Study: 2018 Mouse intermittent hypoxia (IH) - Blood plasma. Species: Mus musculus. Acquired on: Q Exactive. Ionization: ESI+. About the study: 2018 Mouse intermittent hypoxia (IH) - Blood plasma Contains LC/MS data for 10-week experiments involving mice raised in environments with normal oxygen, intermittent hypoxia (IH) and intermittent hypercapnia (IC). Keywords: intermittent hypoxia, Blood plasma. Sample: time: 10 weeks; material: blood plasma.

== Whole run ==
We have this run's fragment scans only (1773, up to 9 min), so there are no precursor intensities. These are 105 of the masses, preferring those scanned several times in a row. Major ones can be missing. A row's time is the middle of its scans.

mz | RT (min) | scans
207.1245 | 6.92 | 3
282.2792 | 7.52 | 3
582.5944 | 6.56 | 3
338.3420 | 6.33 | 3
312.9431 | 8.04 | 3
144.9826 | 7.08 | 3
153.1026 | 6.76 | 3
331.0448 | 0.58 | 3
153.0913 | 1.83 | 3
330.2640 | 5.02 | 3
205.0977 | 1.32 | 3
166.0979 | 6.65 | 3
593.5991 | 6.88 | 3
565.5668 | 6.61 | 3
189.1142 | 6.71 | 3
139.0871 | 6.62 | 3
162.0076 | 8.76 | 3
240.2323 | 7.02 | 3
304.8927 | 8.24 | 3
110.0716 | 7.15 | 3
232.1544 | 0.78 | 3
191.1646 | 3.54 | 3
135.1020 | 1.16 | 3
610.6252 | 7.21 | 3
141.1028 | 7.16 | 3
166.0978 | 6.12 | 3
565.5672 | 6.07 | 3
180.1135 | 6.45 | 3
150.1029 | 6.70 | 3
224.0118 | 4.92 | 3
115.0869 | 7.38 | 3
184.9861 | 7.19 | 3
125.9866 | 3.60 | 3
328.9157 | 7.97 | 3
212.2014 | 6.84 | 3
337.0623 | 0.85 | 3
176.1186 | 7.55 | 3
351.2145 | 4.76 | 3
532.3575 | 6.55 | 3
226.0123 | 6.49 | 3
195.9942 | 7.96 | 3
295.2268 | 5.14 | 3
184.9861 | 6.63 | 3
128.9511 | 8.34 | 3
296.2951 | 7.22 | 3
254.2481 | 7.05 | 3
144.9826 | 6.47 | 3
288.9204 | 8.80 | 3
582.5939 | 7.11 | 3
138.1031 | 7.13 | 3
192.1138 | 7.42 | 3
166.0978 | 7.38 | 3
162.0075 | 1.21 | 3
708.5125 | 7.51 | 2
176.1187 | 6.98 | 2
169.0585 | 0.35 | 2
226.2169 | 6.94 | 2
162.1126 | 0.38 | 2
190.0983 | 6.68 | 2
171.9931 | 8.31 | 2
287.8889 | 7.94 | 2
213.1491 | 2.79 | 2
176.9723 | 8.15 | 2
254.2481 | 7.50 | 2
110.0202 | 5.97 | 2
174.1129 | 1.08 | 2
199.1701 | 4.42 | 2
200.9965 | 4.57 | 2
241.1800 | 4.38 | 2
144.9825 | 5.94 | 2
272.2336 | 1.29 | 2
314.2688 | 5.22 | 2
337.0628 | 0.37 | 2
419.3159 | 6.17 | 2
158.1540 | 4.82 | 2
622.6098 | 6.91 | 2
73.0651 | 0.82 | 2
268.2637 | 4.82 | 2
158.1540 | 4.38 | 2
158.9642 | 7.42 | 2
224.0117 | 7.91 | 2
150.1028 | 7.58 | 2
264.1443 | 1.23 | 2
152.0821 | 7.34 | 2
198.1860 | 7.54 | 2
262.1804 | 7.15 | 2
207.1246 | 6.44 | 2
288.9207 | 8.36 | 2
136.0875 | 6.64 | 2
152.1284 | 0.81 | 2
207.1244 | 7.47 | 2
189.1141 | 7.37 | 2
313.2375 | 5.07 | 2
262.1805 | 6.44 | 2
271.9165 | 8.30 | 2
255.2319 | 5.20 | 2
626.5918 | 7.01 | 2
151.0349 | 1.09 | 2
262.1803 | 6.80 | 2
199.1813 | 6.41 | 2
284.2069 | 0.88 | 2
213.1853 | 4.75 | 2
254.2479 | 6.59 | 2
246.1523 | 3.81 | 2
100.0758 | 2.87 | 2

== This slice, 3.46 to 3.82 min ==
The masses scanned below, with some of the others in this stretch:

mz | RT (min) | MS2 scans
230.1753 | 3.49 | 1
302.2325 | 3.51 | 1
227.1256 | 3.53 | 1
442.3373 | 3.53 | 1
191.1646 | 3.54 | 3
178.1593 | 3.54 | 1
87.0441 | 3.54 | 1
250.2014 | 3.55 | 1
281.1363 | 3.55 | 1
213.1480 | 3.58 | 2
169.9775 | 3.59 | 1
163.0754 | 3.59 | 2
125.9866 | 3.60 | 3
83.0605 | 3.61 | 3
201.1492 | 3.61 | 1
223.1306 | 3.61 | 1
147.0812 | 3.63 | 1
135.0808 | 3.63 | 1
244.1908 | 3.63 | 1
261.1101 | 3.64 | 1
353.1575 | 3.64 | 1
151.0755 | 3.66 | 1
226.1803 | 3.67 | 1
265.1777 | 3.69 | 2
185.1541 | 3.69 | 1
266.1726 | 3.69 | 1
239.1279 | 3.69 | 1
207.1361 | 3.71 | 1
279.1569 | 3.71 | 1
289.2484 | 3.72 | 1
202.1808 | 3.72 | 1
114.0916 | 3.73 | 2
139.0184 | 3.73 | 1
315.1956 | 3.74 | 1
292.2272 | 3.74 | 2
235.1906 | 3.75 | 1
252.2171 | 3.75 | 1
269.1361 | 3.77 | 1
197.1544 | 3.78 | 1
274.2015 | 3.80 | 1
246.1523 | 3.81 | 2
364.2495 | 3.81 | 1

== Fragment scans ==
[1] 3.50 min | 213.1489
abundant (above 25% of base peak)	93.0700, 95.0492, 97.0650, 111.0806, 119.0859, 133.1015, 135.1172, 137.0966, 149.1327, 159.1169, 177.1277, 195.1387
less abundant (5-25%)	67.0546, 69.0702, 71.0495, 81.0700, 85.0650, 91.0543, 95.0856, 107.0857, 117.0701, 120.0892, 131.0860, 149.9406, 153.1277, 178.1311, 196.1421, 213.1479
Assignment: Composition C12H21O3+; not identified further. (p = 1.00).
Fragment ions: m/z 213.1479 precursor; m/z 195.1387 C12H19O2+ (loss of H2O); m/z 177.1277 C12H17O+ (loss of 2 H2O); m/z 159.1169 C12H15+ (loss of 3 H2O); m/z 153.1277 C10H17O+ (loss of C2H4O2); m/z 149.1327 C11H17+ (loss of CH2O2 + H2O); m/z 137.0966 C9H13O+ (loss of C3H8O2); m/z 135.1172 C10H15+ (loss of C2H6O3); m/z 133.1015 C10H13+; m/z 131.0860 C10H11+; m/z 119.0859 C9H11+; m/z 117.0701 C9H9+; m/z 111.0806 C7H11O+; m/z 107.0857 C8H11+; m/z 97.0650 C6H9O+; m/z 95.0856 C7H11+; m/z 95.0492 C6H7O+; m/z 93.0700 C7H9+; m/z 91.0543 C7H7+; m/z 85.0650 C5H9O+; m/z 81.0700 C6H9+; m/z 71.0495 C4H7O+; m/z 69.0702 C5H9+; m/z 67.0546 C5H7+

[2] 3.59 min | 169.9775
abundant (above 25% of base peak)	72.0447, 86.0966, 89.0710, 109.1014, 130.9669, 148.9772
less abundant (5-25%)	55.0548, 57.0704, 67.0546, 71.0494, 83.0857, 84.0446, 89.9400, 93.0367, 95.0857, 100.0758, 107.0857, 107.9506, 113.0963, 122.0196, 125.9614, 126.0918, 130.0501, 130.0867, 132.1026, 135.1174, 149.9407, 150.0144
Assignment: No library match. Formula: undetermined.

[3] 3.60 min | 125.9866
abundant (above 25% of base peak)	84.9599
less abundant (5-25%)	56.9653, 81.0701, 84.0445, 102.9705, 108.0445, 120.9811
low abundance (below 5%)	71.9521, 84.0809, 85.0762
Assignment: Probably not a sample metabolite as such: calcium adduct ion, CaC3H4NO2+. (p = 0.65)

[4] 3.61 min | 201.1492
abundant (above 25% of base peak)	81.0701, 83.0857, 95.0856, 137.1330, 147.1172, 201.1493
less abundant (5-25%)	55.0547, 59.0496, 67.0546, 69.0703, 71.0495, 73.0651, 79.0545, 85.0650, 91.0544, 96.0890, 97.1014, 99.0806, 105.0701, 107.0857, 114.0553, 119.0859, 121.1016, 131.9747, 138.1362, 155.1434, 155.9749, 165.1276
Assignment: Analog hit: Brassylic acid | O=C(O)CCCCCCCCCCCC(=O)O | [M+H-H2O]+ | delta -26.0157 | -C2H2. That gives C11H21O3+. Treat the relationship as a lead only.
Fragment ions: m/z 201.1493 precursor; m/z 165.1276 C11H17O+ (loss of 2 H2O); m/z 155.1434 C10H19O+ (loss of CH2O2); m/z 147.1172 C11H15+ (loss of 3 H2O); m/z 137.1330 C10H17+ (loss of CH2O2 + H2O); m/z 121.1016 C9H13+; m/z 119.0859 C9H11+; m/z 107.0857 C8H11+; m/z 105.0701 C8H9+; m/z 99.0806 C6H11O+; m/z 97.1014 C7H13+; m/z 95.0856 C7H11+; m/z 91.0544 C7H7+; m/z 85.0650 C5H9O+; m/z 83.0857 C6H11+; m/z 81.0701 C6H9+; m/z 79.0545 C6H7+; m/z 73.0651 C4H9O+; m/z 71.0495 C4H7O+; m/z 69.0703 C5H9+; m/z 67.0546 C5H7+; m/z 59.0496 C3H7O+; m/z 55.0547 C4H7+

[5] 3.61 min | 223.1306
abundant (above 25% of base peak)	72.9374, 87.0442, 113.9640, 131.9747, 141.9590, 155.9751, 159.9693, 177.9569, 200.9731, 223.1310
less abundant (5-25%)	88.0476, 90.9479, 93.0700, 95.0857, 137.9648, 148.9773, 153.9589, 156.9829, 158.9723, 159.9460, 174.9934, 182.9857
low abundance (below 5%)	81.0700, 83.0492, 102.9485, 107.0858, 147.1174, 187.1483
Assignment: Composition C11H20NaO3+; not identified further. This ion alone may not settle the call. Some main peaks are unassigned, so the spectrum may be mixed.

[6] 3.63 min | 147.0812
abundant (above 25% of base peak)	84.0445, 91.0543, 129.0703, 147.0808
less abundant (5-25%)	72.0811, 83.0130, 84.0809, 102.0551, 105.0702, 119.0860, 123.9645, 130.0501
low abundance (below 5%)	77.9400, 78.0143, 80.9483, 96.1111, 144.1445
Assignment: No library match. Formula: undetermined. Precursor loses H2O to 129.0703, CO to 119.0860, C2H2O to 105.0702. By mass alone: 129.0703 C10H9+, 119.0860 C9H11+, 105.0702 C8H9+, 91.0543 C7H7+, 84.0809 C5H10N+, 72.0811 C4H10N+.

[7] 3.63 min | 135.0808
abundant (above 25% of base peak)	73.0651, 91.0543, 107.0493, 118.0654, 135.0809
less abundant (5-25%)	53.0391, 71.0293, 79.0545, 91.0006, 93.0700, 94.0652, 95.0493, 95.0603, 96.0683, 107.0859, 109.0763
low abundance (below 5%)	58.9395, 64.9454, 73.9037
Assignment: Composition C9H11O+; not identified further. (p = 1.00).
Fragment ions: m/z 135.0809 precursor; m/z 107.0859 C8H11+ (loss of CO); m/z 107.0493 C7H7O+ (loss of C2H4); m/z 95.0493 C6H7O+ (loss of C3H4); m/z 93.0700 C7H9+ (loss of C2H2O); m/z 91.0543 C7H7+ (loss of C2H4O); m/z 79.0545 C6H7+ (loss of C3H4O); m/z 53.0391 C4H5+ (loss of C5H6O)

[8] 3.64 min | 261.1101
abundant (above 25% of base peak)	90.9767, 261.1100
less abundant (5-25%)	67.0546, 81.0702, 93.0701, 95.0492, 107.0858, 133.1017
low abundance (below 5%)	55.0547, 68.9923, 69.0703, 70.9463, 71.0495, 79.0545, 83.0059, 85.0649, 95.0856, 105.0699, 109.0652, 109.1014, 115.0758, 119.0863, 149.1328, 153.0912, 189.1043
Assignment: Best ion formula, uncertain: C13H18NaO4+. This ion alone may not settle the call.

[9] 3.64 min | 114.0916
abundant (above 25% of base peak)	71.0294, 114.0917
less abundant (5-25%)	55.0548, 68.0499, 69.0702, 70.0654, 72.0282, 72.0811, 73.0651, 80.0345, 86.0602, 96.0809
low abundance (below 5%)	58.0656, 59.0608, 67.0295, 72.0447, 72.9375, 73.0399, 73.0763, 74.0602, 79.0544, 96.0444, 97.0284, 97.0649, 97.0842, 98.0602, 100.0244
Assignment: C6H12NO+; most likely C6H11NO as [M+H]+. No structure assigned. (p = 0.76).
Fragment ions: m/z 114.0917 precursor; m/z 98.0602 C5H8NO+ (loss of CH4); m/z 97.0649 C6H9O+ (loss of NH3); m/z 96.0809 C6H10N+ (loss of H2O); m/z 86.0602 C4H8NO+ (loss of C2H4); m/z 79.0544 C6H7+ (loss of H2O + NH3); m/z 74.0602 C3H8NO+ (loss of C3H4); m/z 73.0651 C4H9O+ (loss of C2H3N); m/z 72.0811 C4H10N+ (loss of C2H2O); m/z 72.0447 C3H6NO+ (loss of C3H6); m/z 70.0654 C4H8N+ (loss of C2H4O); m/z 69.0702 C5H9+ (loss of CH3NO); m/z 68.0499 C4H6N+ (loss of C2H6O); m/z 55.0548 C4H7+ (loss of C2H5NO)

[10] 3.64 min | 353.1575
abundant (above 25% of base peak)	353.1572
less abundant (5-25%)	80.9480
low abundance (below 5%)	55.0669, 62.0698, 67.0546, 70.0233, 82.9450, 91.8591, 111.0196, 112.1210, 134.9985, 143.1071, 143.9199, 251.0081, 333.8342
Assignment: Best ion formula, uncertain: C16H26NaO7+. This ion alone may not settle the call.

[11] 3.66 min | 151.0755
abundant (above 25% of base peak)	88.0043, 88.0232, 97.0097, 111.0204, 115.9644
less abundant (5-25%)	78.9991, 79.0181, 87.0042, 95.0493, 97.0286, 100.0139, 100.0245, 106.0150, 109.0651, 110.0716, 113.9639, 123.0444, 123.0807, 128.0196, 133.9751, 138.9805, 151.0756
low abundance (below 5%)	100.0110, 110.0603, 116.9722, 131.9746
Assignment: Best ion formula, uncertain: C9H11O2+. The call may need more than this one scan. Some main peaks are unassigned, so the spectrum may be mixed.

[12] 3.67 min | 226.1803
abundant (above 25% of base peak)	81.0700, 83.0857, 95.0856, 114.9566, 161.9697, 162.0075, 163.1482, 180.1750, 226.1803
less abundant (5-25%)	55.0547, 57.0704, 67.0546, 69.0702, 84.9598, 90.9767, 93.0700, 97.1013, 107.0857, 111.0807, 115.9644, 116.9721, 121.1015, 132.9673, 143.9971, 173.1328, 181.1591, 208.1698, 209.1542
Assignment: Composition C13H24NO2+; not identified further. (p = 1.00).
Chance of each structure: 13-amino-13-oxotridecanoic acid, NC(=O)CCCCCCCCCCCC(=O)O as [M+H-H2O]+ (in silico) 0.09; azacyclotetradecane-2,14-dione, O=C1CCCCCCCCCCCC(=O)N1 as [M+H]+ 0.05; other 0.86
Fragment ions: m/z 226.1803 precursor; m/z 209.1542 C13H21O2+ (loss of NH3); m/z 208.1698 C13H22NO+ (loss of H2O); m/z 181.1591 C12H21O+ (loss of CH3NO); m/z 180.1750 C12H22N+ (loss of CH2O2); m/z 173.1328 C13H17+ (loss of 2 H2O + NH3); m/z 163.1482 C12H19+ (loss of CH5NO2); m/z 121.1015 C9H13+; m/z 111.0807 C7H11O+; m/z 107.0857 C8H11+; m/z 97.1013 C7H13+; m/z 95.0856 C7H11+; m/z 93.0700 C7H9+; m/z 83.0857 C6H11+; m/z 81.0700 C6H9+; m/z 69.0702 C5H9+; m/z 67.0546 C5H7+; m/z 57.0704 C4H9+; m/z 55.0547 C4H7+

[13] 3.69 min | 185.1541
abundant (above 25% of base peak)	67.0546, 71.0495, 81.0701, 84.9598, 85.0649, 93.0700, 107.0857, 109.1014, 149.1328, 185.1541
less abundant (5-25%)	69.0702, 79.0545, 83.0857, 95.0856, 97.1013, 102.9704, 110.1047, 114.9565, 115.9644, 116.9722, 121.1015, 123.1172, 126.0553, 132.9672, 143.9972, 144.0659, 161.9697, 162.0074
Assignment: Composition C11H21O2+; not identified further. (p = 1.00).
Chance of each structure: undecane-2,10-dione, CC(=O)CCCCCCCC(C)=O as [M+H]+ 0.11; 4,6-dihydroxy-9-methyldecan-2-one, CC(=O)CC(O)CC(O)CCC(C)C as [M+H-H2O]+ 0.04; other 0.85
Fragment ions: m/z 185.1541 precursor; m/z 149.1328 C11H17+ (loss of 2 H2O); m/z 123.1172 C9H15+ (loss of C2H6O2); m/z 121.1015 C9H13+; m/z 109.1014 C8H13+ (loss of C3H8O2); m/z 107.0857 C8H11+; m/z 97.1013 C7H13+ (loss of C4H8O2); m/z 95.0856 C7H11+ (loss of C4H10O2); m/z 93.0700 C7H9+; m/z 85.0649 C5H9O+; m/z 83.0857 C6H11+; m/z 81.0701 C6H9+; m/z 79.0545 C6H7+; m/z 71.0495 C4H7O+; m/z 69.0702 C5H9+; m/z 67.0546 C5H7+

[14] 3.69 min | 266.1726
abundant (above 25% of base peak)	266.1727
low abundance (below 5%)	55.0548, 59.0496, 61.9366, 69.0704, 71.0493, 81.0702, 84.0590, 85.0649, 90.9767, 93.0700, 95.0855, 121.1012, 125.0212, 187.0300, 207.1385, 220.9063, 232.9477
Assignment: Composition C13H25NNaO3+; not identified further. (p = 0.97). Likely class: Carboxylic acids and derivatives. This ion alone may not settle the call.
Fragment ions: m/z 266.1727 precursor; m/z 207.1385 C13H19O2+; m/z 125.0212 C4H6NaO3+; m/z 121.1012 C9H13+; m/z 95.0855 C7H11+; m/z 93.0700 C7H9+; m/z 85.0649 C5H9O+; m/z 81.0702 C6H9+; m/z 71.0493 C4H7O+; m/z 69.0704 C5H9+; m/z 59.0496 C3H7O+; m/z 55.0548 C4H7+

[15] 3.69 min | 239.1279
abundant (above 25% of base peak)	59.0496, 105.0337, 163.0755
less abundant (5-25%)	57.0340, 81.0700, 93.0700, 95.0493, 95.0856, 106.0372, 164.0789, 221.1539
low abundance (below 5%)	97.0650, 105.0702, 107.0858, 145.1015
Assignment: C13H19O4+; most likely C13H18O4 as [M+H]+. No structure assigned. (p = 0.92). Likely class: Benzene and substituted derivatives.
Fragment ions: m/z 163.0755 C10H11O2+ (loss of C3H8O2); m/z 105.0337 C7H5O+; m/z 97.0650 C6H9O+; m/z 95.0856 C7H11+; m/z 95.0493 C6H7O+; m/z 93.0700 C7H9+; m/z 81.0700 C6H9+; m/z 59.0496 C3H7O+; m/z 57.0340 C3H5O+

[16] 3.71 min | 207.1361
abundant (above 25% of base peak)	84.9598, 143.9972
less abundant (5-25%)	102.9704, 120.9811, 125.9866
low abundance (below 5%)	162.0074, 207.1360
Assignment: Composition C11H20NaO2+; not identified further. This ion alone may not settle the call. Some main peaks are unassigned, so the spectrum may be mixed.

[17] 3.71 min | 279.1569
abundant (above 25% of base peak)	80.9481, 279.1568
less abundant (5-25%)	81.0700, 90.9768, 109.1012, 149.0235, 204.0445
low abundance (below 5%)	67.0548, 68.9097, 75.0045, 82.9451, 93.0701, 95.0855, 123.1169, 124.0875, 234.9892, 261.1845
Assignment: Composition C14H24NaO4+; not identified further. This ion alone may not settle the call.

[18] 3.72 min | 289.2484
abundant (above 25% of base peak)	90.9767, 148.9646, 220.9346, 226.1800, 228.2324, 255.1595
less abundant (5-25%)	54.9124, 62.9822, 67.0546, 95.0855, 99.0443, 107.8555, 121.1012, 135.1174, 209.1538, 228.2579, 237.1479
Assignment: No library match. Formula: undetermined. By mass alone: 95.0855 C7H11+, 67.0546 C5H7+.

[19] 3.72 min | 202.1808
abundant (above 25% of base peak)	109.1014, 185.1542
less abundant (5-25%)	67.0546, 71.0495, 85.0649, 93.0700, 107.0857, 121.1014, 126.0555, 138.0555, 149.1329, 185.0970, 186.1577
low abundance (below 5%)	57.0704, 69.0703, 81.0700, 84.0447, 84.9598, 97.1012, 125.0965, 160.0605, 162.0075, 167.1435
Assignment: Composition C11H24NO2+; not identified further. (p = 0.92).
Fragment ions: m/z 185.1542 C11H21O2+ (loss of NH3); m/z 149.1329 C11H17+ (loss of 2 H2O + NH3); m/z 121.1014 C9H13+; m/z 109.1014 C8H13+; m/z 107.0857 C8H11+; m/z 93.0700 C7H9+; m/z 85.0649 C5H9O+; m/z 81.0700 C6H9+; m/z 71.0495 C4H7O+; m/z 67.0546 C5H7+; m/z 57.0704 C4H9+

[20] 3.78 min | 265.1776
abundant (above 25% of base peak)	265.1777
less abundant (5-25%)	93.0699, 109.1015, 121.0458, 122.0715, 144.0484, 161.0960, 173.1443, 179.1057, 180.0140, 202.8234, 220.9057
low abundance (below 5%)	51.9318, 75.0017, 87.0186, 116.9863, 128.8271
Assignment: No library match. Formula: undetermined. By mass alone: 122.0715 C6H8N3+, 109.1015 C8H13+.

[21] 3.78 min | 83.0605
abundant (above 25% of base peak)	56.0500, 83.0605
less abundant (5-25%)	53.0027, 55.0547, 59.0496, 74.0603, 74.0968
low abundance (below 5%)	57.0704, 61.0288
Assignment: C4H7N2+; most likely C4H6N2 as [M+H]+. No structure assigned.

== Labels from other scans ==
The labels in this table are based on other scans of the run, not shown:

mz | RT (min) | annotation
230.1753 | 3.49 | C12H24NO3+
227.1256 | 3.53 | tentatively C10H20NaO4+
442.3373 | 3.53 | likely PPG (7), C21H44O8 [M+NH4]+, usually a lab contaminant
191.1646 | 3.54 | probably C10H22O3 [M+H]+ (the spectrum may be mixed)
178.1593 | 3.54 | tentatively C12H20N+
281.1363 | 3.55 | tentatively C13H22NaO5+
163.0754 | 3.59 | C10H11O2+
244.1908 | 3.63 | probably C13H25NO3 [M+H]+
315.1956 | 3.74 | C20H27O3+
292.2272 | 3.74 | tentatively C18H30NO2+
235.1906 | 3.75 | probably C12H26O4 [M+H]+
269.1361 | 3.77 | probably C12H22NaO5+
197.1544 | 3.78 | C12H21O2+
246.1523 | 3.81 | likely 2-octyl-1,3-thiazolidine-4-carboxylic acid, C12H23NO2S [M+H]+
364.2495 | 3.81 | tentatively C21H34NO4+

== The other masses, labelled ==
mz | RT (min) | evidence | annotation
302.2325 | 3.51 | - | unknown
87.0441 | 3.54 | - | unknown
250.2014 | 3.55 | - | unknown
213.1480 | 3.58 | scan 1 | C12H21O3+
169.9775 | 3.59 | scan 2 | unknown
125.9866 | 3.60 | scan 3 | probably a calcium adduct ion
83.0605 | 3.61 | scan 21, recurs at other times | probably C4H6N2 [M+H]+ (perhaps background, or a peak's tail)
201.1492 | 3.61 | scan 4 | C11H21O3+
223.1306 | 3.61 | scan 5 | probably C11H20NaO3+ (the spectrum may be mixed)
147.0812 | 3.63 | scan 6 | unknown
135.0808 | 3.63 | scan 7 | C9H11O+
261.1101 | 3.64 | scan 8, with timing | probably [M+Na]+ of the molecule that gives 239.1279 (C13H18O4)
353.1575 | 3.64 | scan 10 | tentatively C16H26NaO7+
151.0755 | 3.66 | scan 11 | tentatively C9H11O2+ (the spectrum may be mixed)
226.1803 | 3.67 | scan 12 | C13H24NO2+
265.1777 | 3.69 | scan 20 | unknown
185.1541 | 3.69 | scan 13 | C11H21O2+
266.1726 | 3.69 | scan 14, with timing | probably [M+Na]+ of the molecule that gives 244.1908 (C13H25NO3)
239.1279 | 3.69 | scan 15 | probably C13H18O4 [M+H]+
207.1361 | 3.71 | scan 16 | probably C11H20NaO2+ (the spectrum may be mixed)
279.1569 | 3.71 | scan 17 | probably C14H24NaO4+
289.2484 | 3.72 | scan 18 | unknown
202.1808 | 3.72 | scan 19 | C11H24NO2+
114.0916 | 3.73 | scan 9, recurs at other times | probably C6H11NO [M+H]+ (perhaps background, or a peak's tail)
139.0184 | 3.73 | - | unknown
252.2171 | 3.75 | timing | probably [M+NH4]+ of the molecule that gives 235.1906 (C12H26O4)
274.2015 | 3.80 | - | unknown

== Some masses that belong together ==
- At 3.63 min, 2 masses probably come from one molecule, C13H25NO3: 244.1908 [M+H]+ and 266.1726 [M+Na]+.
- At 3.69 min, 2 masses probably come from one molecule, C13H18O4: 239.1279 [M+H]+ and 261.1101 [M+Na]+.
- At 3.75 min, 2 masses probably come from one molecule, C12H26O4: 235.1906 [M+H]+ and 252.2171 [M+NH4]+.